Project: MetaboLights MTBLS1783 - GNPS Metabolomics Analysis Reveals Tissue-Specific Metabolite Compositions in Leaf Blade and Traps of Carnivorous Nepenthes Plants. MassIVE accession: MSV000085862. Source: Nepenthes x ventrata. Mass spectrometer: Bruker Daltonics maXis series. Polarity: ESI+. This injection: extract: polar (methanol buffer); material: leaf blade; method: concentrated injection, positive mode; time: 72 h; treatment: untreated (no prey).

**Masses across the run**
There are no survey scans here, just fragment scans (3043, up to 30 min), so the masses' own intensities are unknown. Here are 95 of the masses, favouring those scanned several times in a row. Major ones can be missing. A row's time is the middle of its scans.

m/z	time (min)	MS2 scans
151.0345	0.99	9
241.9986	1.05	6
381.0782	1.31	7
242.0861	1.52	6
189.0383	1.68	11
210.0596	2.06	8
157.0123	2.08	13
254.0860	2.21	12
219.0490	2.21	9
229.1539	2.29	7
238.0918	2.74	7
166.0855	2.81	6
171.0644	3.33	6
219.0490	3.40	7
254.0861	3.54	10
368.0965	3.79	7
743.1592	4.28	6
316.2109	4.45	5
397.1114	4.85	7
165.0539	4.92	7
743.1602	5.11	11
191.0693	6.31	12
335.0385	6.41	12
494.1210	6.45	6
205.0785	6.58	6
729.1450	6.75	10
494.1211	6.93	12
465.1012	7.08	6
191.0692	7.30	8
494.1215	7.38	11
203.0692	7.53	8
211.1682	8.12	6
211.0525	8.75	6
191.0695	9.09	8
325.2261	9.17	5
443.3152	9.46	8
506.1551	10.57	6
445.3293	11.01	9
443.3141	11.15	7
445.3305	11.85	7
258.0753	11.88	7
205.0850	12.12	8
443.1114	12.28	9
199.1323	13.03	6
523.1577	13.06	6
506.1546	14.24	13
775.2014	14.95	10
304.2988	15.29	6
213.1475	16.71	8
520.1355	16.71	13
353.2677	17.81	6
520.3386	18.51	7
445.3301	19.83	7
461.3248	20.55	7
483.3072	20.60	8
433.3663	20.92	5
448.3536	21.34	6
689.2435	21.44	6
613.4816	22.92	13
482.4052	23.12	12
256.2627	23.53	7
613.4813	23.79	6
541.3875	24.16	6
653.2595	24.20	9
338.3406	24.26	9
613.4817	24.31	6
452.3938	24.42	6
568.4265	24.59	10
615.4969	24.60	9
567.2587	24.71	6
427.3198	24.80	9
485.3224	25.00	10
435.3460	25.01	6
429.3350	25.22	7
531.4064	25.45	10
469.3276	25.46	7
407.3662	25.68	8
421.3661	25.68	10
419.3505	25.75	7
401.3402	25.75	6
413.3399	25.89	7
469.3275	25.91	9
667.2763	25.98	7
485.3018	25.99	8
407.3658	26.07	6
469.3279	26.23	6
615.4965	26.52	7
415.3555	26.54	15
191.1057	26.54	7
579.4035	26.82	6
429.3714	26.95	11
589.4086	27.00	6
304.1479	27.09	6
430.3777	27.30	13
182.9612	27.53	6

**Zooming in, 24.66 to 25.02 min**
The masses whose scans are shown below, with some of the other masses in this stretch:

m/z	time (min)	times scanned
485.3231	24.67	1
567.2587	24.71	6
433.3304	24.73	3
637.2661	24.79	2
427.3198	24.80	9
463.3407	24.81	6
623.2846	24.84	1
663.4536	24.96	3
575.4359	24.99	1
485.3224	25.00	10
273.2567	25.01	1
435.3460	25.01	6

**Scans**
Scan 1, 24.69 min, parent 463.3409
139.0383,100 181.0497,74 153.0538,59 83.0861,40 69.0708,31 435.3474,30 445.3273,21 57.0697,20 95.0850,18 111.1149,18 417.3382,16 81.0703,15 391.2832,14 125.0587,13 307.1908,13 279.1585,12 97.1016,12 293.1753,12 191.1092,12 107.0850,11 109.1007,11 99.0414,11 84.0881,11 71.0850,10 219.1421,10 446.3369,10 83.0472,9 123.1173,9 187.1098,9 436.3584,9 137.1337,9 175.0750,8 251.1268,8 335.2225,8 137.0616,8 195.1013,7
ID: The ion is C28H47O5+. Estimated probability 0.98.
Assigned peaks:
  57.0697: C4H9+
  71.0850: C5H11+
  81.0703: C6H9+
  83.0861: C6H11+
  95.0850: C7H11+
  97.1016: C7H13+
  107.0850: C8H11+
  109.1007: C8H13+
  123.1173: C9H15+
  125.0587: C7H9O2+
  139.0383: C7H7O3+
  153.0538: C8H9O3+
  175.0750: C11H11O2+
  181.0497: C9H9O4+
  195.1013: C11H15O3+
  251.1268: C14H19O4+
  279.1585: C16H23O4+
  391.2832: C24H39O4+
  446.3369: C28H46O4+•

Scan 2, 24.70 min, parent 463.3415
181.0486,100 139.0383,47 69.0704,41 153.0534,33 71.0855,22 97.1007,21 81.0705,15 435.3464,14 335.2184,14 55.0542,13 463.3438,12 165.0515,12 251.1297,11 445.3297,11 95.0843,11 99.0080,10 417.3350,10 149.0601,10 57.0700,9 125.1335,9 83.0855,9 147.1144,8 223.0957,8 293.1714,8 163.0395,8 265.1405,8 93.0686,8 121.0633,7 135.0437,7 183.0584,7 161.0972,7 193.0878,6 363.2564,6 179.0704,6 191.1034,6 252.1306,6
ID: The ion is C28H47O5+. Estimated probability 0.98.
Assigned peaks:
  55.0542: C4H7+
  57.0700: C4H9+
  69.0704: C5H9+
  71.0855: C5H11+
  81.0705: C6H9+
  83.0855: C6H11+
  93.0686: C7H9+
  95.0843: C7H11+
  97.1007: C7H13+
  99.0080: C4H3O3+
  135.0437: C8H7O2+
  139.0383: C7H7O3+
  153.0534: C8H9O3+
  179.0704: C10H11O3+
  181.0486: C9H9O4+
  223.0957: C12H15O4+
  417.3350: C27H45O3+
  435.3464: C27H47O4+
  445.3297: C28H45O4+
  463.3438: C28H47O5+ precursor

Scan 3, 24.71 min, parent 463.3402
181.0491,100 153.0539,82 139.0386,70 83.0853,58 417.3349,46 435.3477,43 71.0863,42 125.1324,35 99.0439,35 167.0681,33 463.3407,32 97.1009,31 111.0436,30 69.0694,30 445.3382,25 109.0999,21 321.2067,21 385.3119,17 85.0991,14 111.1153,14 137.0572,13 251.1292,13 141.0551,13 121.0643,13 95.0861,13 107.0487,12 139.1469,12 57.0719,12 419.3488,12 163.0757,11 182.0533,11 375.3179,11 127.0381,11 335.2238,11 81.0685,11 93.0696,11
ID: The ion is C28H47O5+. Estimated probability 0.98.
Assigned peaks:
  69.0694: C5H9+
  83.0853: C6H11+
  93.0696: C7H9+
  95.0861: C7H11+
  97.1009: C7H13+
  99.0439: C5H7O2+
  107.0487: C7H7O+
  109.0999: C8H13+
  111.0436: C6H7O2+
  121.0643: C8H9O+
  125.1324: C9H17+
  127.0381: C6H7O3+
  139.0386: C7H7O3+
  139.1469: C10H19+
  153.0539: C8H9O3+
  163.0757: C10H11O2+
  181.0491: C9H9O4+
  417.3349: C27H45O3+
  419.3488: C27H47O3+
  463.3407: C28H47O5+ precursor

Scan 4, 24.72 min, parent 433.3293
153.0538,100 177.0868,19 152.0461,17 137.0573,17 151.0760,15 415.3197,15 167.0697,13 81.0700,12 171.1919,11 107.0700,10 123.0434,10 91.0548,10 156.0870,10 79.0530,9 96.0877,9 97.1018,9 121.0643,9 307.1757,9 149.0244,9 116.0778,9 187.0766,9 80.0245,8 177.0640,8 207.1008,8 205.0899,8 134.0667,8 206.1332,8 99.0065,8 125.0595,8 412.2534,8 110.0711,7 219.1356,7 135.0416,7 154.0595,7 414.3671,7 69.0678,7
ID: The ion is C27H45O4+. Estimated probability 0.96.
Structure candidates for C27H44O4 [M+H]+, most likely first:
  Cc1cc(O)cc2c1OC(C)(CCCC(C)CCCC(C)CCCC(C)C(=O)O)CC2: 0.20
  CCCCOC1=C(OC)C(=O)C(C)C(CC=C(C)CCC=C(C)CCC=C(C)C)C1O: 0.03
  something else: 0.77
Assigned peaks:
  79.0530: C6H7+
  81.0700: C6H9+
  91.0548: C7H7+
  99.0065: C4H3O3+
  107.0700: C4H11O3+
  121.0643: C8H9O+
  123.0434: C7H7O2+
  125.0595: C7H9O2+
  152.0461: C8H8O3+•
  153.0538: C8H9O3+
  167.0697: C9H11O3+
  207.1008: C12H15O3+
  415.3197: C27H43O3+

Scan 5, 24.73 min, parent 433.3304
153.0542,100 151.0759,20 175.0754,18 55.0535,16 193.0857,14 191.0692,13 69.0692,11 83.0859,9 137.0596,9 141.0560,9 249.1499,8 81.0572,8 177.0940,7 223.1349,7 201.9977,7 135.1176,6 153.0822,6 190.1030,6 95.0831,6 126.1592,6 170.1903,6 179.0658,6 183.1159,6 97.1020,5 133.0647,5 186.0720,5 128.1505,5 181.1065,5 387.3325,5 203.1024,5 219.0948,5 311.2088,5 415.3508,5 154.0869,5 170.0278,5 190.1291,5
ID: Best ion formula, uncertain: C27H45O4+. Estimated probability 0.59.
Assigned peaks:
  55.0535: C4H7+
  69.0692: C5H9+
  83.0859: C6H11+
  133.0647: C9H9O+
  137.0596: C8H9O2+
  153.0542: C8H9O3+
  175.0754: C11H11O2+
  183.1159: C14H15+
  191.0692: C11H11O3+
  193.0857: C11H13O3+

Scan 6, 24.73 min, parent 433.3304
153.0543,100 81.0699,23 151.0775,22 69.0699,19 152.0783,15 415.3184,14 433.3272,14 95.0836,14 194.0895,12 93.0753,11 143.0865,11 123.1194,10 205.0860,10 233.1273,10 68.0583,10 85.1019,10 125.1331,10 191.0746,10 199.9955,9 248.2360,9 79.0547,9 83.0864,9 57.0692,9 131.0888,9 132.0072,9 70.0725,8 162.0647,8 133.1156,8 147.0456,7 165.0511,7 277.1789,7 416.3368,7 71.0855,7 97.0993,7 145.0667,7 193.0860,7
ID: The ion is C27H45O4+. Estimated probability 0.93.
Assigned peaks:
  57.0692: C4H9+
  69.0699: C5H9+
  71.0855: C5H11+
  79.0547: C6H7+
  81.0699: C6H9+
  153.0543: C8H9O3+
  193.0860: C11H13O3+
  205.0860: C12H13O3+
  277.1789: C17H25O3+
  415.3184: C27H43O3+
  433.3272: C27H45O4+ precursor

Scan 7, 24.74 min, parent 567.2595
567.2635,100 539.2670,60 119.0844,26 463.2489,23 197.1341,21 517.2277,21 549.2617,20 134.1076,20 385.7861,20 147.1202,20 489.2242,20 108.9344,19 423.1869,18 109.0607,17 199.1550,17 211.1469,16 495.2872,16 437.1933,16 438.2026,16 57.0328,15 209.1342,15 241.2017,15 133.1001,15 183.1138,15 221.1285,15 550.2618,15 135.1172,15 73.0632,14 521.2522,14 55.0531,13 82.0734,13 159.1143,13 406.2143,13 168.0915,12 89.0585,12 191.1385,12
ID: Low-mass fragments fit 133.1001 C10H13+, 119.0844 C9H11+, 57.0328 C3H5O+.

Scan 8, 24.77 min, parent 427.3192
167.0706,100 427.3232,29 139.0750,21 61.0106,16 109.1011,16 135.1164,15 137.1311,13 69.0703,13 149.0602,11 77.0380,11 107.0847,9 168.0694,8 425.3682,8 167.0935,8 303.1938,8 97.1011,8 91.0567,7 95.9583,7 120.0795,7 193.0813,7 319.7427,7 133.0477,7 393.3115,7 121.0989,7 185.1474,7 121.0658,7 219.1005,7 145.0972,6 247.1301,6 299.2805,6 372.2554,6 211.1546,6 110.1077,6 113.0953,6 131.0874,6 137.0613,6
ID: Best ion formula, uncertain: C28H43O3+. Estimated probability 0.74. Class: Prenol lipids.
Assigned peaks:
  69.0703: C5H9+
  77.0380: C6H5+
  97.1011: C7H13+
  107.0847: C8H11+
  109.1011: C8H13+
  113.0953: C7H13O+
  135.1164: C10H15+
  137.1311: C10H17+
  139.0750: C8H11O2+
  167.0706: C9H11O3+
  219.1005: C13H15O3+
  303.1938: C19H27O3+
  427.3232: C28H43O3+ precursor

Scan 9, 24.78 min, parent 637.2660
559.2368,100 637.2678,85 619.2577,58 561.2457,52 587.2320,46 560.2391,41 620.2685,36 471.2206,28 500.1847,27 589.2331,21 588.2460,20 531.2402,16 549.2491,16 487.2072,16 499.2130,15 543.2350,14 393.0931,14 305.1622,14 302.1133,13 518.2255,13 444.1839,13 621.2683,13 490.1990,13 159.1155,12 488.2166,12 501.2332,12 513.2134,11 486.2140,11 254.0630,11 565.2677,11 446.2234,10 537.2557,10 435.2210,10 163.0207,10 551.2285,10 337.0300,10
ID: Best ion formula, uncertain: C33H41N4O7S+. Estimated probability 0.68. Class: Tetrapyrroles and derivatives.
Structure candidates for C33H40N4O7S [M+H]+, most likely first:
  CCC1C(=O)NC(=Cc2[nH]c(C=c3[nH]c(=CC4NC(=O)C(C)C4C4CS4)c(C)c3CCC(=O)O)c(CCC(=O)O)c2C)C1=CO: 0.19
  C=CC1=C(C)C(C(O)C2NC(=Cc3[nH]c(C=C4NC(=O)C(C)C4C4CS4)c(C)c3CCC(=O)O)C(CCC(=O)O)=C2C)NC1=O: 0.12
  C=CC1C(=O)NC(C=c2[nH]c(=Cc3[nH]c(C=C4NC(=O)C(C)C4C(C)S)c(C)c3CCC(=O)O)c(CCC(=O)O)c2C)C1=CO: 0.06
  something else: 0.63
Assigned peaks:
  159.1155: C12H15+
  163.0207: C9H7OS+
  254.0630: C15H12NOS+
  302.1133: C15H16N3O4+
  393.0931: C20H15N3O6+•
  444.1839: C24H30NO5S+
  446.2234: C27H32N3OS+
  486.2140: C32H28N3O2+
  488.2166: C28H30N3O5+
  501.2332: C25H33N4O7+
  518.2255: C29H32N3O6+
  537.2557: C30H37N2O7+
  559.2368: C31H35N4O4S+
  587.2320: C32H35N4O5S+
  619.2577: C33H39N4O6S+
  637.2678: C33H41N4O7S+ precursor

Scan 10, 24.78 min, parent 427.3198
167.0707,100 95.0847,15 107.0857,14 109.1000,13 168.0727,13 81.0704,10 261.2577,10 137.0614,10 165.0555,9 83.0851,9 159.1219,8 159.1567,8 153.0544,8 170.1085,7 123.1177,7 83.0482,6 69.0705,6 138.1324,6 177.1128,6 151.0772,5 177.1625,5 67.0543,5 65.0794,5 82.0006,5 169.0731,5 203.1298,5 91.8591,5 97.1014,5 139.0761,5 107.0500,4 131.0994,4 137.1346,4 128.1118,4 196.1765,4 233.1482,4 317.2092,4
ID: Best ion formula, uncertain: C28H43O3+.

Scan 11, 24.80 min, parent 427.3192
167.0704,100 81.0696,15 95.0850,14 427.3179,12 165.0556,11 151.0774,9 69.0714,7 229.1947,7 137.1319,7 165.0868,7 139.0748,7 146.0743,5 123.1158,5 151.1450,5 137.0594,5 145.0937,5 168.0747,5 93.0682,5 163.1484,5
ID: The ion is C28H43O3+. Estimated probability 0.98. Class: Prenol lipids.
Structure candidates for C28H42O3 [M+H]+, most likely first:
  CC(C)=CCCC(C)=CCCC(C)=CCCC1(C)CCc2c(C)c(C)c(O)c(O)c2O1: 0.05
  CC(C)=CCCC(C)=CCCC(C)=CCCC1(C)CCc2c(C)c(OO)cc(C)c2O1: 0.04
  CC(C)=CCCC(C)=CCCC(C)=CCCC1(C)CCc2cc(OO)c(C)c(C)c2O1: 0.04
  something else: 0.87
Assigned peaks:
  81.0696: C6H9+
  95.0850: C7H11+
  123.1158: C9H15+
  137.0594: C8H9O2+
  137.1319: C10H17+
  139.0748: C8H11O2+
  163.1484: C12H19+
  167.0704: C9H11O3+
  229.1947: C17H25+
  427.3179: C28H43O3+ precursor

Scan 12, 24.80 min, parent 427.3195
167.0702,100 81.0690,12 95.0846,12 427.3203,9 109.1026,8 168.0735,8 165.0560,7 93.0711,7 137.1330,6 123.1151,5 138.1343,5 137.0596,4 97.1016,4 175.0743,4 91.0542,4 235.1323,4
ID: The ion is C28H43O3+. A better scan would help confirm this. Estimated probability 0.96.
Structure candidates for C28H42O3 [M+H]+, most likely first:
  CC(C)=CCCC(C)=CCCC(C)=CCCC1(C)CCc2c(C)c(C)c(O)c(O)c2O1: 0.04
  CC(C)=CCCC(C)=CCCC(C)=CCCC1(C)CCc2c(C)c(OO)cc(C)c2O1: 0.03
  CC(C)=CCCC(C)=CCCC(C)=CCCC1(C)CCc2cc(OO)c(C)c(C)c2O1: 0.03
  something else: 0.90
Assigned peaks:
  81.0690: C6H9+
  91.0542: C7H7+
  95.0846: C7H11+
  97.1016: C7H13+
  137.0596: C8H9O2+
  167.0702: C9H11O3+
  175.0743: C11H11O2+
  235.1323: C14H19O3+
  427.3203: C28H43O3+ precursor

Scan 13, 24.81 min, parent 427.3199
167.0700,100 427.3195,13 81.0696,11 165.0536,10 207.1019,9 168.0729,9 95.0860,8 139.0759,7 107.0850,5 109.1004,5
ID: Tentatively CC(C)=CCCC(C)=CCCC(C)=CCCC1(C)CCc2c(C)c(C)c(O)c(O)c2O1 or a related isomer (C28H42O3, [M+H]+). Estimated probability 0.51. Class: Prenol lipids.
Assigned peaks:
  81.0696: C6H9+
  95.0860: C7H11+
  107.0850: C8H11+
  109.1004: C8H13+
  165.0536: C9H9O3+
  167.0700: C9H11O3+
  427.3195: C28H43O3+ precursor

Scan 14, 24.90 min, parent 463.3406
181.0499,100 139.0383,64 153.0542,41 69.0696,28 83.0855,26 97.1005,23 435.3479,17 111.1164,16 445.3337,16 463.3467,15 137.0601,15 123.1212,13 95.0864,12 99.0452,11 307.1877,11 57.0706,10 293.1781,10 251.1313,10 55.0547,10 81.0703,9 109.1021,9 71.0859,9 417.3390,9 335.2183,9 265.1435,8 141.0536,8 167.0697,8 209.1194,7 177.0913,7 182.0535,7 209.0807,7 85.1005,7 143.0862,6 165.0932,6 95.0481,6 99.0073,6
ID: The ion is C28H47O5+. A better scan would help confirm this. Estimated probability 0.96.
Assigned peaks:
  55.0547: C4H7+
  57.0706: C4H9+
  69.0696: C5H9+
  71.0859: C5H11+
  81.0703: C6H9+
  83.0855: C6H11+
  85.1005: C6H13+
  95.0481: C6H7O+
  97.1005: C7H13+
  99.0073: C4H3O3+
  111.1164: C8H15+
  137.0601: C8H9O2+
  139.0383: C7H7O3+
  141.0536: C7H9O3+
  153.0542: C8H9O3+
  167.0697: C9H11O3+
  209.0807: C11H13O4+
  265.1435: C15H21O4+

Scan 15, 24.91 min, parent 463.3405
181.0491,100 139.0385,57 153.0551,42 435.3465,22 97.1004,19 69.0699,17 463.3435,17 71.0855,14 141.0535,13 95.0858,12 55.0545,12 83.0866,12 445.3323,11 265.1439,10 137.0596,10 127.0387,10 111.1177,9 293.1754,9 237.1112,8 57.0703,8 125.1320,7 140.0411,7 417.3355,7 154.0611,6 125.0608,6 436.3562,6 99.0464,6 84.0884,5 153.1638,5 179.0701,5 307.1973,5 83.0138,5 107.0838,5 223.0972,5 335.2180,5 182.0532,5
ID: The ion is C28H47O5+. Estimated probability 0.98.
Assigned peaks:
  55.0545: C4H7+
  57.0703: C4H9+
  69.0699: C5H9+
  71.0855: C5H11+
  95.0858: C7H11+
  97.1004: C7H13+
  125.1320: C9H17+
  127.0387: C6H7O3+
  137.0596: C8H9O2+
  139.0385: C7H7O3+
  141.0535: C7H9O3+
  153.1638: C11H21+
  179.0701: C10H11O3+
  181.0491: C9H9O4+
  237.1112: C13H17O4+
  417.3355: C27H45O3+
  435.3465: C27H47O4+
  463.3435: C28H47O5+ precursor

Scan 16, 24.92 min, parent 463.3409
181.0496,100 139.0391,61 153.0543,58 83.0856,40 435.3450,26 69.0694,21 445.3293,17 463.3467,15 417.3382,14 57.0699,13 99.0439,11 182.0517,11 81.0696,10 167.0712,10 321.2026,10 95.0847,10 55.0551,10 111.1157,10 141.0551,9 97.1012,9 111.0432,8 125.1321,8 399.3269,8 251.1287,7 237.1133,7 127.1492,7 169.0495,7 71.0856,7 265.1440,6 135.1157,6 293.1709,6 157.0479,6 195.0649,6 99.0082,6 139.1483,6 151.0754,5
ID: The ion is C28H47O5+. Estimated probability 0.98.
Assigned peaks:
  57.0699: C4H9+
  69.0694: C5H9+
  71.0856: C5H11+
  81.0696: C6H9+
  83.0856: C6H11+
  95.0847: C7H11+
  97.1012: C7H13+
  99.0082: C4H3O3+
  99.0439: C5H7O2+
  111.0432: C6H7O2+
  111.1157: C8H15+
  125.1321: C9H17+
  135.1157: C10H15+
  139.0391: C7H7O3+
  139.1483: C10H19+
  151.0754: C9H11O2+
  153.0543: C8H9O3+
  169.0495: C8H9O4+
  181.0496: C9H9O4+
  195.0649: C10H11O4+
  435.3450: C27H47O4+
  445.3293: C28H45O4+

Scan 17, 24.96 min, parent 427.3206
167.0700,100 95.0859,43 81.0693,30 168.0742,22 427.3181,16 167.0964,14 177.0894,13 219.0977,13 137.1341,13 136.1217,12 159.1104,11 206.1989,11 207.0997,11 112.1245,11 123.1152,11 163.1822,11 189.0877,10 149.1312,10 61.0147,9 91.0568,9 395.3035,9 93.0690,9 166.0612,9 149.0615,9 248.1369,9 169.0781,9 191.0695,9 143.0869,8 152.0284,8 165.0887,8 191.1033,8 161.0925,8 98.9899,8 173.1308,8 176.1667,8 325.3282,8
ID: Best ion formula, uncertain: C28H43O3+. A better scan would help confirm this. Estimated probability 0.88.
Assigned peaks:
  81.0693: C6H9+
  93.0690: C7H9+
  95.0859: C7H11+
  149.1312: C11H17+
  167.0700: C9H11O3+
  173.1308: C13H17+
  177.0894: C11H13O2+
  191.0695: C11H11O3+
  427.3181: C28H43O3+ precursor

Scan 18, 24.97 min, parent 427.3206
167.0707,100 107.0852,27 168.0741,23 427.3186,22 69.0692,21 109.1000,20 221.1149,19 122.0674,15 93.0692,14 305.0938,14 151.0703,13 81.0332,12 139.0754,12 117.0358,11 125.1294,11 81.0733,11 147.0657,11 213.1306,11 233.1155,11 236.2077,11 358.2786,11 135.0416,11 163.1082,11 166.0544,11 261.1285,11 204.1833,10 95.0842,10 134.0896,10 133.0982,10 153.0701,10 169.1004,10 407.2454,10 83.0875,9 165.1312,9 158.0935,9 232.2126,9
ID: Best ion formula, uncertain: C28H43O3+. A better scan would help confirm this.

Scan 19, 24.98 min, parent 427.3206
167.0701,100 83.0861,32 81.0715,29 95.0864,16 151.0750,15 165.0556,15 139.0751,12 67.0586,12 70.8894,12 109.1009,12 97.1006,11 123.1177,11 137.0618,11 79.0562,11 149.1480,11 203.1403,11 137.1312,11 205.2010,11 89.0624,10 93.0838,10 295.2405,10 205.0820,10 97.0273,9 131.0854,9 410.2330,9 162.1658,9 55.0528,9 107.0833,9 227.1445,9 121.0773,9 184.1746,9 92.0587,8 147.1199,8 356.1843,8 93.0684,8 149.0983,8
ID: Best ion formula, uncertain: C28H43O3+. A better scan would help confirm this. Estimated probability 0.87.
Structure candidates for C28H42O3 [M+H]+, most likely first:
  CC(C)=CCCC(C)=CCCC(C)=CCCC1(C)CCc2c(C)c(C)c(O)c(O)c2O1: 0.04
  CC(C)=CCCC(C)=CCCC(C)=CCCC1(C)CCc2c(C)c(OO)cc(C)c2O1: 0.03
  CC(C)=CCCC(C)=CCCC(C)=CCCC1(C)CCc2cc(OO)c(C)c(C)c2O1: 0.03
  something else: 0.90
Assigned peaks:
  83.0861: C6H11+
  97.0273: C5H5O2+
  97.1006: C7H13+
  109.1009: C8H13+
  131.0854: C10H11+
  137.1312: C10H17+
  139.0751: C8H11O2+
  151.0750: C9H11O2+
  167.0701: C9H11O3+
  295.2405: C22H31+

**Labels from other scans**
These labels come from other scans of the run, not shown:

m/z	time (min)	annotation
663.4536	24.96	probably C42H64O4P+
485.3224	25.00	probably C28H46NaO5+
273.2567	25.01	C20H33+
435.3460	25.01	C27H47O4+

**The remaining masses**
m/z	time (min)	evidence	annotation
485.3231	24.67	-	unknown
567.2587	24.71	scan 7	unknown
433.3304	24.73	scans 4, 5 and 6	C27H45O4+
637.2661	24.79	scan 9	tentatively C33H41N4O7S+
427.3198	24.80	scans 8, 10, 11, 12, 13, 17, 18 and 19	tentatively CC(C)=CCCC(C)=CCCC(C)=CCCC1(C)CCc2c(C)c(C)c(O)c(O)c2O1 or an isomer, C28H42O3 [M+H]+
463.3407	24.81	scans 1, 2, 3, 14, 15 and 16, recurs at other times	C28H47O5+ (perhaps background, or a peak's tail)
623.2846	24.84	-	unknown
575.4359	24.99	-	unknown